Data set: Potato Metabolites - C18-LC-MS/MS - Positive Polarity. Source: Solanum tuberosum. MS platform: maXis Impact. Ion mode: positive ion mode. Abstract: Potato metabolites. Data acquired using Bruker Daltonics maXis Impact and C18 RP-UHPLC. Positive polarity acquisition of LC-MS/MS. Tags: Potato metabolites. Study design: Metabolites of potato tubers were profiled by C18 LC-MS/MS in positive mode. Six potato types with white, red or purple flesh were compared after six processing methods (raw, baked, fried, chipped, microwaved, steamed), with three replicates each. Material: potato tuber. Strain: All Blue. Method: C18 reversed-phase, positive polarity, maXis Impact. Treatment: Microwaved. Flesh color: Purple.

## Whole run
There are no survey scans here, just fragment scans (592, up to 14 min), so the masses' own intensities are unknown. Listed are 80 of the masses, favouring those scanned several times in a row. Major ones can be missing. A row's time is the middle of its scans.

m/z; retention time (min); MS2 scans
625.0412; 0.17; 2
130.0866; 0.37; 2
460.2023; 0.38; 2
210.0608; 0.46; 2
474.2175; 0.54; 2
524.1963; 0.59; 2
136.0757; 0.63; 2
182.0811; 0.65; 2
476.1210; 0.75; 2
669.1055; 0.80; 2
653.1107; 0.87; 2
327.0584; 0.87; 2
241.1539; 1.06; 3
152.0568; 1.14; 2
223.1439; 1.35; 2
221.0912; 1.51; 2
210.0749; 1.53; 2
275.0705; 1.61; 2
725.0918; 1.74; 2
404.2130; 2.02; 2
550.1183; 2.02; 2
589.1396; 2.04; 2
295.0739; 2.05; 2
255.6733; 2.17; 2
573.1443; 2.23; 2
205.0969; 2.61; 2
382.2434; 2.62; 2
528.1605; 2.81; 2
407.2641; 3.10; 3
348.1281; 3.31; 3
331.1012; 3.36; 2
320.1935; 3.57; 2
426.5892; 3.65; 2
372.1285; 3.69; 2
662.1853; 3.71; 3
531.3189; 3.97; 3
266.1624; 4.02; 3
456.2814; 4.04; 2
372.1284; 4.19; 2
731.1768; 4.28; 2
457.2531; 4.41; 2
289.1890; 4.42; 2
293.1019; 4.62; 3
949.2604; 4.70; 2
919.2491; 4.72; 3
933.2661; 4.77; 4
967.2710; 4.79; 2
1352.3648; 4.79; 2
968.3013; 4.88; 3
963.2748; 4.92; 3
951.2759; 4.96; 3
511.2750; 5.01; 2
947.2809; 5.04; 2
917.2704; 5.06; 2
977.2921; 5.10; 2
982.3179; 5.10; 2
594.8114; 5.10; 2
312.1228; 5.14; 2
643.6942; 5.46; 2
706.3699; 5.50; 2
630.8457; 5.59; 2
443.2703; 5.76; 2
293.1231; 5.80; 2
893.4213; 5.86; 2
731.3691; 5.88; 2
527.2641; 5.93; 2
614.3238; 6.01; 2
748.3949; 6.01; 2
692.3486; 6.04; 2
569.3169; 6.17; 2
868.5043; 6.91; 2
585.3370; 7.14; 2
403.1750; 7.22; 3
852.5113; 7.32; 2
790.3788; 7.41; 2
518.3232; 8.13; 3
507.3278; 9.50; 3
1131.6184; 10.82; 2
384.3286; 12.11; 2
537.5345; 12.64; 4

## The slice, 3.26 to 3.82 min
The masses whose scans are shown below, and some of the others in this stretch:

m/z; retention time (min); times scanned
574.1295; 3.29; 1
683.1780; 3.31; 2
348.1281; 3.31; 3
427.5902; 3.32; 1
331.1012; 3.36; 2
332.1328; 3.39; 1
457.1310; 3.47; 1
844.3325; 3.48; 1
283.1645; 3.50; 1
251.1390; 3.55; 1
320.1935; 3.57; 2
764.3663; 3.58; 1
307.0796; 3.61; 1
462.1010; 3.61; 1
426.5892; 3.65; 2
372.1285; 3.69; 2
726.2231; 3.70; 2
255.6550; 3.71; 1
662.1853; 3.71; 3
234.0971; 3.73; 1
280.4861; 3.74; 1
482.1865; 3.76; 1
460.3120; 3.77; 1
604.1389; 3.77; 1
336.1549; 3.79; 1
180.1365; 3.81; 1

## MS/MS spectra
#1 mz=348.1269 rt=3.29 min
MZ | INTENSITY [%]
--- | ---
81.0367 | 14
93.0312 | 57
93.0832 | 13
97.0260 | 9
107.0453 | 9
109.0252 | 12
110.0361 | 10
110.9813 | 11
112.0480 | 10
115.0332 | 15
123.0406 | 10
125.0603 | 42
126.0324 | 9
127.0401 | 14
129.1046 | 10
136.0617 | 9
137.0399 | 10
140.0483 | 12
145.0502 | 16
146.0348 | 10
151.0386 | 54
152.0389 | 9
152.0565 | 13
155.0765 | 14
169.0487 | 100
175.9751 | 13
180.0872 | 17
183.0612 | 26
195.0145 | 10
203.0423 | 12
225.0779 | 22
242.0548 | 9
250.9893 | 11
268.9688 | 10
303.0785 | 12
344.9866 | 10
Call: Best ion formula, uncertain: C14H22NO9+. This scan alone may not settle the call.

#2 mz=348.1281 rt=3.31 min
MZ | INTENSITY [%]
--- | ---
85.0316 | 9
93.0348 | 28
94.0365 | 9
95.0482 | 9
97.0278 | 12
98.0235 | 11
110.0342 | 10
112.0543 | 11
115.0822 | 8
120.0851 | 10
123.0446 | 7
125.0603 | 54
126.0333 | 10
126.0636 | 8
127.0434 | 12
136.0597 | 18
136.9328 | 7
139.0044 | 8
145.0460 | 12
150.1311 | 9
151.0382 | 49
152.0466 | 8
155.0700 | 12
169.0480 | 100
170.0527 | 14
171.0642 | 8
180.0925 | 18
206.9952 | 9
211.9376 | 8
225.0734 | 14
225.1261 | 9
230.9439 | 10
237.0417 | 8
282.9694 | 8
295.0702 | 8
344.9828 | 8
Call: Likely formula C14H18O9 ([M+NH4]+, ion C14H22NO9+).

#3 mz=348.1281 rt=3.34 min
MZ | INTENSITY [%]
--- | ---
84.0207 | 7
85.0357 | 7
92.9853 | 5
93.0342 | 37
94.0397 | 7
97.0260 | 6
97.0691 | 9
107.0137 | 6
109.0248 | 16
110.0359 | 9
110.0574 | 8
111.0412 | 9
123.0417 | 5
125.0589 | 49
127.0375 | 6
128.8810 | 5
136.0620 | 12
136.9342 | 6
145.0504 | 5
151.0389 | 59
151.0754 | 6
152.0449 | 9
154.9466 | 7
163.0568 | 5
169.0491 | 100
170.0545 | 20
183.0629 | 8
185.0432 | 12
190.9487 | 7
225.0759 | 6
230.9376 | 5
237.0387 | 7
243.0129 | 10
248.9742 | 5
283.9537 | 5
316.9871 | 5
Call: Likely formula C14H18O9 ([M+NH4]+, ion C14H22NO9+). (p = 0.77).
Annotated peaks: 93.0342: C6H5O+; 125.0589: C7H9O2+; 145.0504: C6H9O4+; 151.0389: C8H7O3+ (loss of C6H15NO6); 151.0754: C9H11O2+ (loss of C5H11NO7); 169.0491: C8H9O4+ (loss of C6H13NO5); 185.0432: C8H9O5+ (loss of C6H13NO4); 225.0759: C11H13O5+ (loss of C3H9NO4); 237.0387: C11H9O6+
Candidates for C14H18O9 [M+NH4]+, with the chance of each: Phloracetophenone 4'-O-glucoside, CC(=O)c1c(O)cc(OC2OC(CO)C(O)C(O)C2O)cc1O, p=0.04; COc1cc(C(=O)OC2C(O)C(O)C(O)C(O)C2O)ccc1O, p=0.04; Cc1c(O)cc(C(=O)OC2OC(CO)C(O)C(O)C2O)cc1O, p=0.03; other, p=0.89

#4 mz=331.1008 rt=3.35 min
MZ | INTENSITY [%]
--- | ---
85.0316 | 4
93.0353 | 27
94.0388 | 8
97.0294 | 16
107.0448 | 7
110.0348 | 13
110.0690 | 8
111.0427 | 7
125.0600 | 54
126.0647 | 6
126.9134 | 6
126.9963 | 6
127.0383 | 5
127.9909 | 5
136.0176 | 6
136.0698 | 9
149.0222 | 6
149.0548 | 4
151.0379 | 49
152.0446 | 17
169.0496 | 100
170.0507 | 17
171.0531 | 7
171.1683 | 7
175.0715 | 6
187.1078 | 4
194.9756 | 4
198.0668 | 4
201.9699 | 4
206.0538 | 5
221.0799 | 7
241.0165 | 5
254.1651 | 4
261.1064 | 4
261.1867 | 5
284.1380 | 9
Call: Elutes with scan 2, and the two masses fit one molecule, C14H18O9, as [M+NH4]+ there and [M+H]+ here. That would make the ion C14H19O9+.
Annotated peaks: 97.0294: C5H5O2+; 125.0600: C7H9O2+; 127.0383: C6H7O3+; 149.0222: C8H5O3+ (loss of C6H14O6); 151.0379: C8H7O3+ (loss of C6H12O6); 169.0496: C8H9O4+ (loss of C6H10O5); 221.0799: C12H13O4+ (loss of C2H6O5)

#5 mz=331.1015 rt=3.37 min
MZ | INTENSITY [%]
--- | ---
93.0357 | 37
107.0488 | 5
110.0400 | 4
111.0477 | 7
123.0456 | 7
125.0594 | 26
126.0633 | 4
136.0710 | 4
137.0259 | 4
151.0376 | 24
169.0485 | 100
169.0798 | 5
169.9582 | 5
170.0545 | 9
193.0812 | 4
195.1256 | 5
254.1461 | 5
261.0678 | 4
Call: Elutes with scan 2, and together they fit one molecule, C14H18O9, as [M+NH4]+ there and [M+H]+ here. So this ion is probably C14H19O9+.
Annotated peaks: 107.0488: C7H7O+; 125.0594: C7H9O2+; 169.0485: C8H9O4+ (loss of C6H10O5)

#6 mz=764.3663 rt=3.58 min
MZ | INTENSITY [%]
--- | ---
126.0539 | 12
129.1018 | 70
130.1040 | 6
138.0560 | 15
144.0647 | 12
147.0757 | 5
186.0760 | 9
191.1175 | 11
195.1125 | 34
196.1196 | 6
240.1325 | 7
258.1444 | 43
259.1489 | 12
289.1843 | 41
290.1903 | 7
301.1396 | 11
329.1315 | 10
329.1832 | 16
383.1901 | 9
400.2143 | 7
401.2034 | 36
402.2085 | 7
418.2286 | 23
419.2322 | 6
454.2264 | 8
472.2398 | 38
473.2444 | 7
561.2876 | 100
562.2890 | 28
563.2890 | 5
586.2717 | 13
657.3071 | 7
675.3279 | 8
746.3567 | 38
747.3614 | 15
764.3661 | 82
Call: Likely formula C31H53N7O15 ([M+H]+, ion C31H54N7O15+). (p = 1.00). Class: Polypeptides.
Annotated peaks: 126.0539: C6H8NO2+; 129.1018: C6H13N2O+; 144.0647: C6H10NO3+; 147.0757: C5H11N2O3+; 191.1175: C11H15N2O+; 195.1125: C10H15N2O2+; 196.1196: C8H14N5O+; 561.2876: C23H41N6O10+; 657.3071: C28H45N6O12+ (loss of C3H9NO3); 746.3567: C31H52N7O14+ (loss of H2O); 764.3661: C31H54N7O15+ (precursor)
Candidates for C31H53N7O15 [M+H]+, with the chance of each: CC(=O)NC1C(O)OC(CO)C(O)C1OC(C)C(=O)NC(C)C(=O)NC(CCC(=O)NC(CCCCN)C(=O)NC(C)C(=O)NC(C)C(=O)O)C(=O)O, p=0.52; other, p=0.48

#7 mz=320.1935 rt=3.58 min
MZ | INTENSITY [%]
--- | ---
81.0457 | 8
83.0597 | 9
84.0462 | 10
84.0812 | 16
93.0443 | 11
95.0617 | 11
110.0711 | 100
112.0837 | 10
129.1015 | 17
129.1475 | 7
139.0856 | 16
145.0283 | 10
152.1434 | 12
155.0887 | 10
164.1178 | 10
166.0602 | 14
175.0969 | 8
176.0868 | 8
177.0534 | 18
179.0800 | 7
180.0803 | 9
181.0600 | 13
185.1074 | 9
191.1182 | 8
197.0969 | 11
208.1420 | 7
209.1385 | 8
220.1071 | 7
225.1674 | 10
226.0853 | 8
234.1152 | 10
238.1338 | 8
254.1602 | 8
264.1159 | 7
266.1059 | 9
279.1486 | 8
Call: By mass alone: 152.1434 C10H18N+, 93.0443 C5H5N2+, 84.0812 C5H10N+, 83.0597 C4H7N2+, 81.0457 C4H5N2+.

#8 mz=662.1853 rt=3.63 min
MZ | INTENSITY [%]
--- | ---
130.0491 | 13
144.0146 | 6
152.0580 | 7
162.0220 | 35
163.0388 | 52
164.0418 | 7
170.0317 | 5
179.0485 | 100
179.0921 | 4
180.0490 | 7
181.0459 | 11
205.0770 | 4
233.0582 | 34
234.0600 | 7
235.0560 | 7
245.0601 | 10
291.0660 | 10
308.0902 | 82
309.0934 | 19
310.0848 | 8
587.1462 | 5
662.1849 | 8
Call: Likely formula C26H35N3O15S ([M+H]+, ion C26H36N3O15S+). (p = 0.88). Class: Carboxylic acids and derivatives.
Annotated peaks: 130.0491: C5H8NO3+; 162.0220: C5H8NO3S+; 163.0388: C9H7O3+; 179.0921: C7H15O5+; 181.0459: C4H9N2O6+; 205.0770: C14H9N2+; 587.1462: C25H31O14S+ (loss of CH5N3O); 662.1849: C26H36N3O15S+ (precursor)

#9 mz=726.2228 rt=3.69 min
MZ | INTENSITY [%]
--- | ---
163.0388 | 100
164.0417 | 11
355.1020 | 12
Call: Likely formula C32H36O18 ([M+NH4]+, ion C32H40NO18+). (p = 0.94). Class: Organooxygen compounds.
Annotated peaks: 163.0388: C9H7O3+; 355.1020: C16H19O9+

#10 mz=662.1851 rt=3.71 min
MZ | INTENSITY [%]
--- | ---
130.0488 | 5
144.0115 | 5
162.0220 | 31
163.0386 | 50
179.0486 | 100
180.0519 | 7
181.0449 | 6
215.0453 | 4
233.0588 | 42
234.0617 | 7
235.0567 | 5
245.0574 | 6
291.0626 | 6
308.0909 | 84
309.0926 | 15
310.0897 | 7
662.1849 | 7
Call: Composition C26H36N3O15S+; not identified further. (p = 0.92). Class: Carboxylic acids and derivatives.
Annotated peaks: 130.0488: C5H8NO3+; 144.0115: C5H6NO2S+; 162.0220: C5H8NO3S+; 163.0386: C9H7O3+; 181.0449: C4H9N2O6+; 215.0453: C11H7N2O3+; 245.0574: C9H13N2O4S+; 662.1849: C26H36N3O15S+ (precursor)

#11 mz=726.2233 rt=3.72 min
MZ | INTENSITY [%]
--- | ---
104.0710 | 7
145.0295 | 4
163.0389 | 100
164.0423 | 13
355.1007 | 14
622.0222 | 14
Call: Likely formula C32H36O18 ([M+NH4]+, ion C32H40NO18+). (p = 0.88).
Annotated peaks: 163.0389: C9H7O3+; 355.1007: C16H19O9+

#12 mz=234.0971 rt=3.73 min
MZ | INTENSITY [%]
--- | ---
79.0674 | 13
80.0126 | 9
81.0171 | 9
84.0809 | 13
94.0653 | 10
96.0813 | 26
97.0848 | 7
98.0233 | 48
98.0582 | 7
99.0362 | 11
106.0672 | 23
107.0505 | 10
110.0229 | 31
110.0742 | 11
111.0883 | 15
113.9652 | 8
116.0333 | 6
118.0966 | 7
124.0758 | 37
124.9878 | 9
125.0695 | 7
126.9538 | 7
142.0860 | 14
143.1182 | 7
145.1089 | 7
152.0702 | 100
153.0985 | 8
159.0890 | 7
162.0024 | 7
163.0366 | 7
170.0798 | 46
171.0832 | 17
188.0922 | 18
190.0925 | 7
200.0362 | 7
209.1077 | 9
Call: Likely formula C9H15NO6 ([M+H]+, ion C9H16NO6+). (p = 0.99). Class: Carboxylic acids and derivatives.
Annotated peaks: 80.0126: C4H2NO+; 84.0809: C5H10N+ (loss of C4H6O6); 94.0653: C6H8N+ (loss of C3H8O6); 96.0813: C6H10N+ (loss of C3H6O6); 98.0233: C4H4NO2+ (loss of C5H12O4); 110.0229: C5H4NO2+; 116.0333: C4H6NO3+ (loss of C5H10O3); 124.0758: C7H10NO+ (loss of C2H6O5); 142.0860: C7H12NO2+ (loss of C2H4O4); 152.0702: C8H10NO2+; 162.0024: C4H4NO6+ (loss of C5H12); 170.0798: C8H12NO3+ (loss of CH2O2 + H2O); 188.0922: C8H14NO4+ (loss of CH2O2)
Candidates for C9H15NO6 [M+H]+, with the chance of each: CC(C)C(NC(=O)C(O)CC(=O)O)C(=O)O, p=0.45; 2-[(1-carboxy-2-methylpropyl)amino]butanedioic acid, CC(C)C(NC(CC(=O)O)C(=O)O)C(=O)O, p=0.18; CC(C)C(O)C1(C(=O)O)NC(=O)C(O)C1O, p=0.04; other, p=0.33

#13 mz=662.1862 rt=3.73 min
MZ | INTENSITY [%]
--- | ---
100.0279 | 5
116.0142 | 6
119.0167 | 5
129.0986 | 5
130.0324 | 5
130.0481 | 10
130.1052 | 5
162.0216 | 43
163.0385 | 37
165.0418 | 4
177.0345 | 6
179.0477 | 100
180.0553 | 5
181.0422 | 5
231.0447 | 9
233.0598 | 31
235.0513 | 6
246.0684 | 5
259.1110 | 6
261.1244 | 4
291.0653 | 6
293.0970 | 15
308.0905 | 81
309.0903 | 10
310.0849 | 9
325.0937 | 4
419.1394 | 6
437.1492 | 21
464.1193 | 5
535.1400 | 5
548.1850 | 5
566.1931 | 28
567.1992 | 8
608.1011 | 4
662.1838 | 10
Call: Likely formula C26H35N3O15S ([M+H]+, ion C26H36N3O15S+). (p = 0.85). Class: Carboxylic acids and derivatives.
Annotated peaks: 119.0167: C4H7O2S+; 130.0324: C5H8NOS+; 162.0216: C5H8NO3S+; 163.0385: C9H7O3+; 180.0553: C11H6N3+; 181.0422: C8H9N2OS+; 246.0684: C12H12N3OS+; 261.1244: C14H17N2O3+; 548.1850: C25H30N3O11+; 566.1931: C23H36NO13S+ (loss of C3N2O2); 662.1838: C26H36N3O15S+ (precursor)

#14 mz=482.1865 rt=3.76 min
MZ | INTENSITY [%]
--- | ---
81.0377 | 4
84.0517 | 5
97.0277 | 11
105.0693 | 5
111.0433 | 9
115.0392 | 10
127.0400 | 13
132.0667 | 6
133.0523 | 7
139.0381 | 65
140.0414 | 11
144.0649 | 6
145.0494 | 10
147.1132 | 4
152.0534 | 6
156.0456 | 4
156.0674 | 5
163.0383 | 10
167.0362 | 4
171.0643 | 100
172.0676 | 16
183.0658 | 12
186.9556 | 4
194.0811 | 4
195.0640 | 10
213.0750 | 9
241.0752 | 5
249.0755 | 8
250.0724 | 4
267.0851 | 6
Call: Likely formula C19H28O13 ([M+NH4]+, ion C19H32NO13+). (p = 0.96).
Annotated peaks: 97.0277: C5H5O2+; 105.0693: C8H9+; 111.0433: C6H7O2+; 115.0392: C5H7O3+; 127.0400: C6H7O3+; 139.0381: C7H7O3+; 145.0494: C6H9O4+; 163.0383: C9H7O3+; 171.0643: C8H11O4+; 183.0658: C9H11O4+; 194.0811: C10H12NO3+; 195.0640: C10H11O4+; 213.0750: C10H13O5+; 249.0755: C13H13O5+; 250.0724: C12H12NO5+

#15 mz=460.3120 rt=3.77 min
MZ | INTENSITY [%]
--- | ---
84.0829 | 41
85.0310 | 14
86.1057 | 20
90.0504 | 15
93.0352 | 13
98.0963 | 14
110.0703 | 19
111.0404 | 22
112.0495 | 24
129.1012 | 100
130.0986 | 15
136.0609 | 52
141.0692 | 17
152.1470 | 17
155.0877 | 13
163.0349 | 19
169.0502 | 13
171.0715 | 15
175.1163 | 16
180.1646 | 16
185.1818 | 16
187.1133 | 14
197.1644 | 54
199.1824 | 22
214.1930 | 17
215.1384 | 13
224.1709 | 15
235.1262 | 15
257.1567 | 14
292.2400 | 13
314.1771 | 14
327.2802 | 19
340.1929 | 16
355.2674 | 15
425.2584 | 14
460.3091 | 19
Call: Likely formula C21H41N5O6 ([M+H]+, ion C21H42N5O6+). (p = 0.86). Class: Polypeptides. This scan alone may not settle the call.
Annotated peaks: 98.0963: C6H12N+; 110.0703: C5H8N3+; 112.0495: C4H6N3O+; 129.1012: C6H13N2O+; 141.0692: C11H9+; 163.0349: C4H7N2O5+; 197.1644: C11H21N2O+; 215.1384: C10H19N2O3+; 224.1709: C7H22N5O3+; 460.3091: C21H42N5O6+ (precursor)

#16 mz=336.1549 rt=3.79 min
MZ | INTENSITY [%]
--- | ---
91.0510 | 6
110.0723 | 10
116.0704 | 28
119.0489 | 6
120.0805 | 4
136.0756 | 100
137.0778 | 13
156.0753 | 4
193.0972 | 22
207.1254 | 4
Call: Likely formula C16H21N3O5 ([M+H]+, ion C16H22N3O5+). (p = 0.93). Class: Carboxylic acids and derivatives.
Annotated peaks: 91.0510: C2H7N2O2+; 116.0704: C5H10NO2+; 119.0489: C8H7O+; 120.0805: C8H10N+; 136.0756: C8H10NO+; 193.0972: C10H13N2O2+ (loss of C6H9NO3)
Candidates for C16H21N3O5 [M+H]+, with the chance of each: Gly-Tyr-Pro, NCC(=O)NC(Cc1ccc(O)cc1)C(=O)N1CCCC1C(=O)O, p=0.43; Tyr-Gly-Pro, NC(Cc1ccc(O)cc1)C(=O)NCC(=O)N1CCCC1C(=O)O, p=0.05; other, p=0.52

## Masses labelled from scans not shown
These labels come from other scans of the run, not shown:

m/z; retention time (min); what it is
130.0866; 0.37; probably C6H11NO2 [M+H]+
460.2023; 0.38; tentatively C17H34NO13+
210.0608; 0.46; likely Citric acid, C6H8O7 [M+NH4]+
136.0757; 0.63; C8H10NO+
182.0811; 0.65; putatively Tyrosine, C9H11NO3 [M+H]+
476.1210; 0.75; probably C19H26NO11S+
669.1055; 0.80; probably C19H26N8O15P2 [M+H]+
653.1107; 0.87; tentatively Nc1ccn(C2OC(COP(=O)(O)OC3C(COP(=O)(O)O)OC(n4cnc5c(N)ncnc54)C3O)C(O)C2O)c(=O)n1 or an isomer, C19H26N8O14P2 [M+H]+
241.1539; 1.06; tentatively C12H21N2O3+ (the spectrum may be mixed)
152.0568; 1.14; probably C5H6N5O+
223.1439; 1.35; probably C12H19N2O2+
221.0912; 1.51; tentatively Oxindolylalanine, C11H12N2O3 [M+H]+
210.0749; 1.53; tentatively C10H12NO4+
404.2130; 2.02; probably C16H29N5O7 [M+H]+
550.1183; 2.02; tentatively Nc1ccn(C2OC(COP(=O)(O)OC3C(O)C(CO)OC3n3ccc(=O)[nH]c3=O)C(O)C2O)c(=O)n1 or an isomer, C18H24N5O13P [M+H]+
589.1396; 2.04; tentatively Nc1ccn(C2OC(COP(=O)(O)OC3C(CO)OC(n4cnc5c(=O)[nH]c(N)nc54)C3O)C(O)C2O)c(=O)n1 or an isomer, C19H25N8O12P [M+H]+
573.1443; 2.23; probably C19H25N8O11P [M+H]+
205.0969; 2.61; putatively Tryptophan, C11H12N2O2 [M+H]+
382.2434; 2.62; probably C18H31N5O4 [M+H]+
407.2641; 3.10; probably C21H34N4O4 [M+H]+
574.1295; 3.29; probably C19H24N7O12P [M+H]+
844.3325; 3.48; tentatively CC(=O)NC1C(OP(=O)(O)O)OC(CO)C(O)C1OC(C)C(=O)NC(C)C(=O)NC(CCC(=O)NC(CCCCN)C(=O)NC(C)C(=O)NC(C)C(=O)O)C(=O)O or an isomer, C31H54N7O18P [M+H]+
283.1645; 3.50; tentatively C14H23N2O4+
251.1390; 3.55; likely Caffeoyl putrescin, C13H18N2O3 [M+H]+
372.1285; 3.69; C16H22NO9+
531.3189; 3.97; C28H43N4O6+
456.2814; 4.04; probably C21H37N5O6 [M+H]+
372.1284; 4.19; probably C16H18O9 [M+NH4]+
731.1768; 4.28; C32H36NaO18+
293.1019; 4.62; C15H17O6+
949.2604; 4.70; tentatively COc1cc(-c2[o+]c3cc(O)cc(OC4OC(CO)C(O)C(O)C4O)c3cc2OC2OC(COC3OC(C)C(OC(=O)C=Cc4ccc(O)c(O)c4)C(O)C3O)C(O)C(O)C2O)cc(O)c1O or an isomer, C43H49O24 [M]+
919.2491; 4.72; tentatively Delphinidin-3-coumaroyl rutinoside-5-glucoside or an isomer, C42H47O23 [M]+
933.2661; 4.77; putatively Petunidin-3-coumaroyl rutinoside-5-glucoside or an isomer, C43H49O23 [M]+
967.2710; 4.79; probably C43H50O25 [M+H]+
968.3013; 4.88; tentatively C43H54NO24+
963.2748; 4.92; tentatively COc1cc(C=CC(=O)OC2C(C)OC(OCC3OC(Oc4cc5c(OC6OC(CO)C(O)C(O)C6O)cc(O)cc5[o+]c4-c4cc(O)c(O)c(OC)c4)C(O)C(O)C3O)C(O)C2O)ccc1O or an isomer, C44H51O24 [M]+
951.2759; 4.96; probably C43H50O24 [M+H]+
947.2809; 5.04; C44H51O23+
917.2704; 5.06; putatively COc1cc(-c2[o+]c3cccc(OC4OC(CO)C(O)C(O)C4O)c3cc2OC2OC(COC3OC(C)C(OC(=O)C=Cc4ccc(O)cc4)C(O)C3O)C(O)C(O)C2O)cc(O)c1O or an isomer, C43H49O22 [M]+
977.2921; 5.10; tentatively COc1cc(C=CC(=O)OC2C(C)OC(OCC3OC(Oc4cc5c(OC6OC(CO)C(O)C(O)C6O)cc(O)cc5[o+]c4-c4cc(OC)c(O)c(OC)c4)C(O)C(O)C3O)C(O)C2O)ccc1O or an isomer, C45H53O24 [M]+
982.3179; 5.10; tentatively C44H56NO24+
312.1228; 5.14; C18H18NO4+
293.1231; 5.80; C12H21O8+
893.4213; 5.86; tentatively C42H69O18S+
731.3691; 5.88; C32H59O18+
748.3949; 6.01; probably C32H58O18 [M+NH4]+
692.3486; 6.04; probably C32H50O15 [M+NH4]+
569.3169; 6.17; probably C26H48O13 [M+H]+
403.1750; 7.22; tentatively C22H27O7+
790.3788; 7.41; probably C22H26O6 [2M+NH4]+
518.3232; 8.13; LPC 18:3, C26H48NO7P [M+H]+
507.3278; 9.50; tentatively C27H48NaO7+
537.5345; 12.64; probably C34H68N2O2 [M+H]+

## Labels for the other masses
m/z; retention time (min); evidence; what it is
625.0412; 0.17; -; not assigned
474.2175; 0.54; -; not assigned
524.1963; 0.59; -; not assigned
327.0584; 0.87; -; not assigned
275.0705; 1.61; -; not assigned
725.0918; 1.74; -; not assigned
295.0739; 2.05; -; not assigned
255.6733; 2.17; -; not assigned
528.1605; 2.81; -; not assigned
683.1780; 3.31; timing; probably [2M+Na]+ of the molecule that gives 331.1012 (C14H18O9)
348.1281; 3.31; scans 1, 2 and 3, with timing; probably [M+NH4]+ of the molecule that gives 331.1012 (C14H18O9)
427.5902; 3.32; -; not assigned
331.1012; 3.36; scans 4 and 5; probably C14H18O9 [M+H]+
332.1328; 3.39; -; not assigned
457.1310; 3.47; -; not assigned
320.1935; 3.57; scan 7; not assigned
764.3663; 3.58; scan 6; probably C31H53N7O15 [M+H]+
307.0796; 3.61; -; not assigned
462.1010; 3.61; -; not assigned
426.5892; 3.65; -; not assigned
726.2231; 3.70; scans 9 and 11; probably C32H36O18 [M+NH4]+
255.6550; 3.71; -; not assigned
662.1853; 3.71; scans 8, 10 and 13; probably C26H35N3O15S [M+H]+
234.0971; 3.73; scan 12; probably C9H15NO6 [M+H]+
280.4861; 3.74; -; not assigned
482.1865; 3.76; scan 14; probably C19H28O13 [M+NH4]+
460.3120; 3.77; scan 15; probably C21H41N5O6 [M+H]+
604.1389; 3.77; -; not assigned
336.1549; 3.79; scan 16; probably C16H21N3O5 [M+H]+
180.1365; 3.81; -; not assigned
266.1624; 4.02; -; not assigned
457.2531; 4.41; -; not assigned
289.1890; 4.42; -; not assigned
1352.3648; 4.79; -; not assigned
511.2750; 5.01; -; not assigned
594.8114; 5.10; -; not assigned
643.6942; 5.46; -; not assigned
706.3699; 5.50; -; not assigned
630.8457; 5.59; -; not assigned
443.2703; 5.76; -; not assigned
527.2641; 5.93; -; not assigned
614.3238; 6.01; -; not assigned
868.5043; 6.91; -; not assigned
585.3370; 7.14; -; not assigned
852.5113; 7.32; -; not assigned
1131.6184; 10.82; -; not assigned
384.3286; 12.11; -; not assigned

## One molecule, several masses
- At 3.36 min, 3 masses probably come from one molecule, C14H18O9: 331.1012 [M+H]+, 348.1281 [M+NH4]+ and 683.1780 [2M+Na]+.